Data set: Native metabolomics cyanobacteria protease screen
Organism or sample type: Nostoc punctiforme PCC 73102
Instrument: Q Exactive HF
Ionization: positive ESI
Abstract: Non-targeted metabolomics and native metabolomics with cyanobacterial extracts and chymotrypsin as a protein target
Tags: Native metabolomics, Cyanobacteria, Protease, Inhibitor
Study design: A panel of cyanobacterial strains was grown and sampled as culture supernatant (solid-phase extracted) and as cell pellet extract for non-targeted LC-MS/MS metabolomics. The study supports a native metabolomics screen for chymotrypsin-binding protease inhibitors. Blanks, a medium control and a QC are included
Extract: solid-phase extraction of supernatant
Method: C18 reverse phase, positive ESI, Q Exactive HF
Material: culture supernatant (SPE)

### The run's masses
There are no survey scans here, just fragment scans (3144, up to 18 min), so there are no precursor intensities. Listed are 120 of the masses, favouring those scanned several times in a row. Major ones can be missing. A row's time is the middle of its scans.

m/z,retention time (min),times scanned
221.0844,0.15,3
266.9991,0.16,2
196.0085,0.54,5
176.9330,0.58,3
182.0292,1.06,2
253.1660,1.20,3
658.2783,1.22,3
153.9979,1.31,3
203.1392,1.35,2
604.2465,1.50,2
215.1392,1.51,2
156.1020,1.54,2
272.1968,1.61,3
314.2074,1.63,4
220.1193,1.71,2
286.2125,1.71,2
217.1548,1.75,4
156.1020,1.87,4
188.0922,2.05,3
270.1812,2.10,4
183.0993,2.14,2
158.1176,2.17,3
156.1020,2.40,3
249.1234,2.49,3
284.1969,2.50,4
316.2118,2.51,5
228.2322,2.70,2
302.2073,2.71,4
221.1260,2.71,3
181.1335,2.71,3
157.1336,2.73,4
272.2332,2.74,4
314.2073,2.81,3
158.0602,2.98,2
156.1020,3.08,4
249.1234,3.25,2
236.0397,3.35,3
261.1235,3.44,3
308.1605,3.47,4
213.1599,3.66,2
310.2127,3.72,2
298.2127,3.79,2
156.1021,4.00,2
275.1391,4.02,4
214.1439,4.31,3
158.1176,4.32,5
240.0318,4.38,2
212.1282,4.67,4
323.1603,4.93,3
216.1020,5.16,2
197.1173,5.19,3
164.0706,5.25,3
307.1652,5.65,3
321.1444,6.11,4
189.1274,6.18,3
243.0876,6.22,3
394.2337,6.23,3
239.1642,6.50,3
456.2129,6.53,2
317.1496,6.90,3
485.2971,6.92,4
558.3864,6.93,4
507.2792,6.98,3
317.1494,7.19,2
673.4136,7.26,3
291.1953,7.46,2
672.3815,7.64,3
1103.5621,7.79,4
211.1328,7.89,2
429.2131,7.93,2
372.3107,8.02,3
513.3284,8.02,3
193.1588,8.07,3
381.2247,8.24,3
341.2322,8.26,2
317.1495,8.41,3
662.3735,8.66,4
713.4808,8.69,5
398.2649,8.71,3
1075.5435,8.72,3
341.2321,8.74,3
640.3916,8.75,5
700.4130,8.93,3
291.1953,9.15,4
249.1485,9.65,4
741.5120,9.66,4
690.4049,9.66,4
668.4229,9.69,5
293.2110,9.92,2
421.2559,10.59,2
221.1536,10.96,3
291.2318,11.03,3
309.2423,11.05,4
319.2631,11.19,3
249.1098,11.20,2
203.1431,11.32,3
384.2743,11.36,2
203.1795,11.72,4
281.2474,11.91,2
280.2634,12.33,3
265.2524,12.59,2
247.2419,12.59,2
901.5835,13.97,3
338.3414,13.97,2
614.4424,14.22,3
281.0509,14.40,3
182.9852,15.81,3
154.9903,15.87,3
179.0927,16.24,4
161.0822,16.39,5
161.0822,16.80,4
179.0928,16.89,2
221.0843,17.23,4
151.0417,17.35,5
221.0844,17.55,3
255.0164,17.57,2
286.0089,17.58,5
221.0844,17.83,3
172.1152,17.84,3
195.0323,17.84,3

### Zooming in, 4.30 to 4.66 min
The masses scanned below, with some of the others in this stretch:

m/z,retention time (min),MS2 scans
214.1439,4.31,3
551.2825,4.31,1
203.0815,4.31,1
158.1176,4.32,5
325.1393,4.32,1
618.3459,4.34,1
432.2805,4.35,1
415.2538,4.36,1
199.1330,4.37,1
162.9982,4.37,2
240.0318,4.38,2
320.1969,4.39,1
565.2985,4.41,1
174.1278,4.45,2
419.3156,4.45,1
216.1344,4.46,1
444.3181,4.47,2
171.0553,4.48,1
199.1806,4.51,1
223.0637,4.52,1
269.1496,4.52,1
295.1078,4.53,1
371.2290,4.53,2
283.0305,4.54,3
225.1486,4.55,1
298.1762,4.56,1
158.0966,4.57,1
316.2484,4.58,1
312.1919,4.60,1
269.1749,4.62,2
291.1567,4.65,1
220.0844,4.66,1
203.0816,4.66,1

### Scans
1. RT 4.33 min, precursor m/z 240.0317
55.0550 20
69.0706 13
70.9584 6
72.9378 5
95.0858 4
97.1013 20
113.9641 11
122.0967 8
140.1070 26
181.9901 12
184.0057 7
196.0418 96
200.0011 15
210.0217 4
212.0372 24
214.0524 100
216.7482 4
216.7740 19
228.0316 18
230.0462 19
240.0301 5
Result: Reads as iron adduct ion (FeC10H13N2Na+). Estimated probability 0.82.

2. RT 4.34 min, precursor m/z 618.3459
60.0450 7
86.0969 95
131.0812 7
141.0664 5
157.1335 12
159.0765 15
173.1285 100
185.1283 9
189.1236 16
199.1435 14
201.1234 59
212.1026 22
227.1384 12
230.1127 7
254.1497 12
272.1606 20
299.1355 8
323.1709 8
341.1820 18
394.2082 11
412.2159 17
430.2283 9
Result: Fragments with one fitting formula: 173.1285 C8H17N2O2+, 159.0765 C6H11N2O3+, 157.1335 C8H17N2O+, 141.0664 C6H9N2O2+, 86.0969 C5H12N+. Possible markers: 86.0969 (leucine or isoleucine immonium). No confident formula. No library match.

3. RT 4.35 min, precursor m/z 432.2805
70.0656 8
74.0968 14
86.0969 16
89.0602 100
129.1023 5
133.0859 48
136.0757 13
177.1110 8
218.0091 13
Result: [M+NH4]+ of C18H38O10, probably Nonaethylene glycol, OCCOCCOCCOCCOCCOCCOCCOCCOCCO. Estimated probability 0.79. Class: Organooxygen compounds.
Chance of each structure for C18H38O10 [M+NH4]+: Nonaethylene glycol, OCCOCCOCCOCCOCCOCCOCCOCCOCCO 0.79; other 0.21

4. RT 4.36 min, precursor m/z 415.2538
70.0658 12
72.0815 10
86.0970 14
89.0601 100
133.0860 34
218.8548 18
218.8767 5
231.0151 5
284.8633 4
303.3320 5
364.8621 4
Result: Elutes with scan 3, and together they fit one molecule, C18H38O10, as [M+NH4]+ there and [M+H]+ here. Without that clue: Fragments with one fitting formula: 133.0860 C6H13O3+, 89.0601 C4H9O2+, 86.0970 C5H12N+, 70.0658 C4H8N+. Possible markers: 133.0860 (polyethylene glycol unit), 89.0601 (polyethylene glycol unit). No confident formula. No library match.

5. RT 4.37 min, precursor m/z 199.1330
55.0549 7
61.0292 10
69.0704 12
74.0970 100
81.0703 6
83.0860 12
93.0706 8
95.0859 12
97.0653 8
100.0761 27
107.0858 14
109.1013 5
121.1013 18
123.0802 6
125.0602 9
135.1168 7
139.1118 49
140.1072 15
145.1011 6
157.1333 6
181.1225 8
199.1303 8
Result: Precursor loses C2H4O2 to 139.1118. Ion C11H19O3+, likely [M+H]+ of C11H18O3; structure open. Much of the strong signal is not assigned to this ion.

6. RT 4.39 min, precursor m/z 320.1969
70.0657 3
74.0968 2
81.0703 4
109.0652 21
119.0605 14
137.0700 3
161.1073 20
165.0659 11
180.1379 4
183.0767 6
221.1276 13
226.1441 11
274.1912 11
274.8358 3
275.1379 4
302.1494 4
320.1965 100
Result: Ion C17H26N3O3+, likely [M+H]+ of C17H25N3O3; structure open. Estimated probability 0.85.

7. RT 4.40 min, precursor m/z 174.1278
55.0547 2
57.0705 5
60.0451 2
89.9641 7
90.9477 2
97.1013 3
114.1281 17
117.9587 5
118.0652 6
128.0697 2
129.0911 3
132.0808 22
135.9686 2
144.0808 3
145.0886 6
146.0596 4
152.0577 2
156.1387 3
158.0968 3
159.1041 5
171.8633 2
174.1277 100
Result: Ion C12H16N+, likely [M+H]+ of C12H15N; structure open. Estimated probability 0.92.
Chance of each structure for C12H15N [M+H]+: 2,2,4-Trimethyl-1,2-dihydroquinoline, CC1=CC(C)(C)Nc2ccccc21 0.22; CC1Cc2cccc3c2N1C(C)C3 0.04; other 0.74

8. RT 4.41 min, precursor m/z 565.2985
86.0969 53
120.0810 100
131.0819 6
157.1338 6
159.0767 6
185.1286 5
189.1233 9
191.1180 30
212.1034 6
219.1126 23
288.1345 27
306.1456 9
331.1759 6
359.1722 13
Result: Fragment formulas: 359.1722 C18H23N4O4+, 288.1345 C15H18N3O3+, 219.1126 C12H15N2O2+, 191.1180 C11H15N2O+, 120.0810 C8H10N+, 86.0969 C5H12N+. Best ion formula, uncertain: C26H41N6O8+. Estimated probability 0.58.

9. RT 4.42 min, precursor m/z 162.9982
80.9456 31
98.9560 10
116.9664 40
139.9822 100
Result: Likely inorganic or metal-containing ion. Estimated probability 0.80.

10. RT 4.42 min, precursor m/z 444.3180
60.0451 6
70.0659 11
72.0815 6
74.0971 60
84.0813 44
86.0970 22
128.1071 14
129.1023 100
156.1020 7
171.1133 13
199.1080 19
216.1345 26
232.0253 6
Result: Best ion formula, uncertain: C21H42N5O5+. Another ion of the same compound would help confirm this. Estimated probability 0.71.

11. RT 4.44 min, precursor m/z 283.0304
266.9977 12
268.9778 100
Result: Likely inorganic or metal-containing ion. Estimated probability 0.80.

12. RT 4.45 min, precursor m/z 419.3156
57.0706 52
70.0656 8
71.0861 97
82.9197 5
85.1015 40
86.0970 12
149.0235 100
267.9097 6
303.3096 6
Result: Fragments with one fitting formula: 86.0970 C5H12N+, 85.1015 C6H13+, 71.0861 C5H11+, 70.0656 C4H8N+. No confident formula. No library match.

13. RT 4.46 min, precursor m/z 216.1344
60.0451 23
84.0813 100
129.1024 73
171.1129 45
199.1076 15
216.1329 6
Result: The ion is C9H18N3O3+. Estimated probability 0.99. Class: Carboxylic acids and derivatives.

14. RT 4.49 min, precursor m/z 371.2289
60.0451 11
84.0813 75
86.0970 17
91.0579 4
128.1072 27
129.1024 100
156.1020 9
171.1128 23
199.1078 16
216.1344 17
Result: Ion C17H31N4O5+, likely [M+H]+ of C17H30N4O5; structure open. Estimated probability 0.79.

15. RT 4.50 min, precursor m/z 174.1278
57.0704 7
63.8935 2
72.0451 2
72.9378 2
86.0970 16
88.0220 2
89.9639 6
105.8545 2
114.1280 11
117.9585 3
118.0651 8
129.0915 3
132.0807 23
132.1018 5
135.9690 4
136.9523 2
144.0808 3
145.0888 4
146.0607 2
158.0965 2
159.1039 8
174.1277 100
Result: Ion C12H16N+, likely [M+H]+ of C12H15N; structure open. Estimated probability 0.92.
Chance of each structure for C12H15N [M+H]+: 2,2,4-Trimethyl-1,2-dihydroquinoline, CC1=CC(C)(C)Nc2ccccc21 0.29; other 0.71

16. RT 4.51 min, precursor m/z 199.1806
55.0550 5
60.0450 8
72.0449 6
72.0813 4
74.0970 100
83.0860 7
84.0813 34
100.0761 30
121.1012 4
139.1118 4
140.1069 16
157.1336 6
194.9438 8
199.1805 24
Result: Ion C11H23N2O+, likely [M+H]+ of C11H22N2O; structure open. Estimated probability 0.91. Class: Organic carbonic acids and derivatives.
Chance of each structure for C11H22N2O [M+H]+: 3-cyclohexyl-1,1-diethylurea, CCN(CC)C(=O)NC1CCCCC1 0.20; other 0.80

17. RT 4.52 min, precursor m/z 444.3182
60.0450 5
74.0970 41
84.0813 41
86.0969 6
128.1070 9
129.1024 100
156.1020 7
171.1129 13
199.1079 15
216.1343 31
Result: Fragments with one fitting formula: 171.1129 C8H15N2O2+, 129.1024 C6H13N2O+, 128.1070 C7H14NO+, 84.0813 C5H10N+, 74.0970 C4H12N+. Possible markers: 84.0813 (lysine or pipecolate immonium). Formula candidates: C21H42N5O5+, score 0.32. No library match.

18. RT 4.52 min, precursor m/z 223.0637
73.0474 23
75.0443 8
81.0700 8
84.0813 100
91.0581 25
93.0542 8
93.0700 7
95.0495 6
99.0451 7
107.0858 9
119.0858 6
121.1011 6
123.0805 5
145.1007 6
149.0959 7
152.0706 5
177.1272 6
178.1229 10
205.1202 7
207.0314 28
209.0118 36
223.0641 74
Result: Fragments with one fitting formula: 107.0858 C8H11+, 93.0700 C7H9+, 84.0813 C5H10N+, 81.0700 C6H9+, 75.0443 C3H7O2+. Possible markers: 84.0813 (lysine or pipecolate immonium). No confident formula. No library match.

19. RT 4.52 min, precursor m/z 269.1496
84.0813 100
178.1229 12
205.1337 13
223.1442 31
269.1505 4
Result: Ion C13H21N2O4+, likely [M+H]+ of C13H20N2O4; structure open. Estimated probability 0.92. Class: Carboxylic acids and derivatives.
Chance of each structure for C13H20N2O4 [M+H]+: C#CC1CCOC1C(=O)NCCCCC(N)C(=O)O 0.10; other 0.90

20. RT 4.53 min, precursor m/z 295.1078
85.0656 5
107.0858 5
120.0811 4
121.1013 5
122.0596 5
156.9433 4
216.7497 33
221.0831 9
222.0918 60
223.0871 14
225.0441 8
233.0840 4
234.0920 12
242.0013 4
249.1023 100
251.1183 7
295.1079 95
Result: Precursor loses CH2O2 to 249.1023. Ion C17H15N2O3+, likely [M+H]+ of C17H14N2O3; structure open. Estimated probability 0.79.

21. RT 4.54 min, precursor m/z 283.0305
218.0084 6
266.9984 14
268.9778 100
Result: Likely inorganic or metal-containing ion. Estimated probability 0.80.

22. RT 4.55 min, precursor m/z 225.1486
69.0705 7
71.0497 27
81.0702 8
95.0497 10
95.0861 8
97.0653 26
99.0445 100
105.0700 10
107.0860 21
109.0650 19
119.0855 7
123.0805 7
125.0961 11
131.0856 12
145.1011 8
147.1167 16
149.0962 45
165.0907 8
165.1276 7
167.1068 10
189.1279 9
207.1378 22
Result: Ion C13H21O3+, likely [M+H]+ of C13H20O3; structure open. Estimated probability 0.88.

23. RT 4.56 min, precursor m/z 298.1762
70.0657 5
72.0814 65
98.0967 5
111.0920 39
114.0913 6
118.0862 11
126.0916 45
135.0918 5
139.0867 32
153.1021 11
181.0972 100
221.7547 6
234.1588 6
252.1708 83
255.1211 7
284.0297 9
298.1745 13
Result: Assigned ions: 252.1708 C13H22N3O2+, 181.0972 C9H13N2O2+, 139.0867 C7H11N2O+, 126.0916 C7H12NO+, 111.0920 C6H11N2+, 72.0814 C4H10N+. Ion C14H24N3O4+, likely [M+H]+ of C14H23N3O4; structure open. Estimated probability 0.90. Class: Carboxylic acids and derivatives.

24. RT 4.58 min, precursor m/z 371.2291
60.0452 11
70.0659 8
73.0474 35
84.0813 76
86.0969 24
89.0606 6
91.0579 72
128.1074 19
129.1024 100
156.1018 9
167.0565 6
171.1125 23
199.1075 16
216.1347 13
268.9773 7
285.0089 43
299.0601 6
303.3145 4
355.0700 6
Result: Ion C17H31N4O5+, likely [M+H]+ of C17H30N4O5; structure open. A better scan would help confirm this. Estimated probability 0.73.

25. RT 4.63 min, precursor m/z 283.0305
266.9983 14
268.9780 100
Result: Likely inorganic or metal-containing ion. Estimated probability 0.80.

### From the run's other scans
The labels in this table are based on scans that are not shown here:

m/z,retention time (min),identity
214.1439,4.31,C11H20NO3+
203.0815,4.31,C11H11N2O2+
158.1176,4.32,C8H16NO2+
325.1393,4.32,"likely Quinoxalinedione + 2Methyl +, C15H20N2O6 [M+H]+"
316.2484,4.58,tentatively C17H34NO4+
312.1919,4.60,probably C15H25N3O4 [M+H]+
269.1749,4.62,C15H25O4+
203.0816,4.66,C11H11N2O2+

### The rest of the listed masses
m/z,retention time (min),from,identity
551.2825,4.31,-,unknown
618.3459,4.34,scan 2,unknown
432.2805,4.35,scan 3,"likely Nonaethylene glycol, C18H38O10 [M+NH4]+, usually a lab contaminant"
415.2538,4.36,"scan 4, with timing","probably [M+H]+ of the molecule that gives 432.2805 (likely Nonaethylene glycol), usually a lab contaminant"
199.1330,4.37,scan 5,probably C11H18O3 [M+H]+ (the spectrum may be mixed)
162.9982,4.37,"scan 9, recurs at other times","probably an inorganic or metal-containing ion (perhaps background, or a peak's tail)"
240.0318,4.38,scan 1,probably an iron adduct ion
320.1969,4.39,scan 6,probably C17H25N3O3 [M+H]+
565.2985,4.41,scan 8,tentatively C26H41N6O8+
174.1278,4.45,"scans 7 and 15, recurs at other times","probably C12H15N [M+H]+ (perhaps background, or a peak's tail)"
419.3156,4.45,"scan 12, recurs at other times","unknown (perhaps background, or a peak's tail)"
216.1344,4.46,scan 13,C9H18N3O3+
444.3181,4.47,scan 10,tentatively C21H42N5O5+
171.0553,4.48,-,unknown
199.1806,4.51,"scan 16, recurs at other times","probably C11H22N2O [M+H]+ (perhaps background, or a peak's tail)"
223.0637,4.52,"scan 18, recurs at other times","unknown (perhaps background, or a peak's tail)"
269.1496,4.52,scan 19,probably C13H20N2O4 [M+H]+
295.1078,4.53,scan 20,probably C17H14N2O3 [M+H]+
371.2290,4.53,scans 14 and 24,probably C17H30N4O5 [M+H]+
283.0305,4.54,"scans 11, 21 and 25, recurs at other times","probably an inorganic or metal-containing ion (perhaps background, or a peak's tail)"
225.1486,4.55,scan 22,probably C13H20O3 [M+H]+
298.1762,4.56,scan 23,probably C14H23N3O4 [M+H]+
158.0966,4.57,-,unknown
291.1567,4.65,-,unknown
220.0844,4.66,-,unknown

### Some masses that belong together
- At 4.35 min, 2 masses probably come from one molecule, likely Nonaethylene glycol (C18H38O10), usually a lab contaminant: 432.2805 [M+NH4]+ and 415.2538 [M+H]+.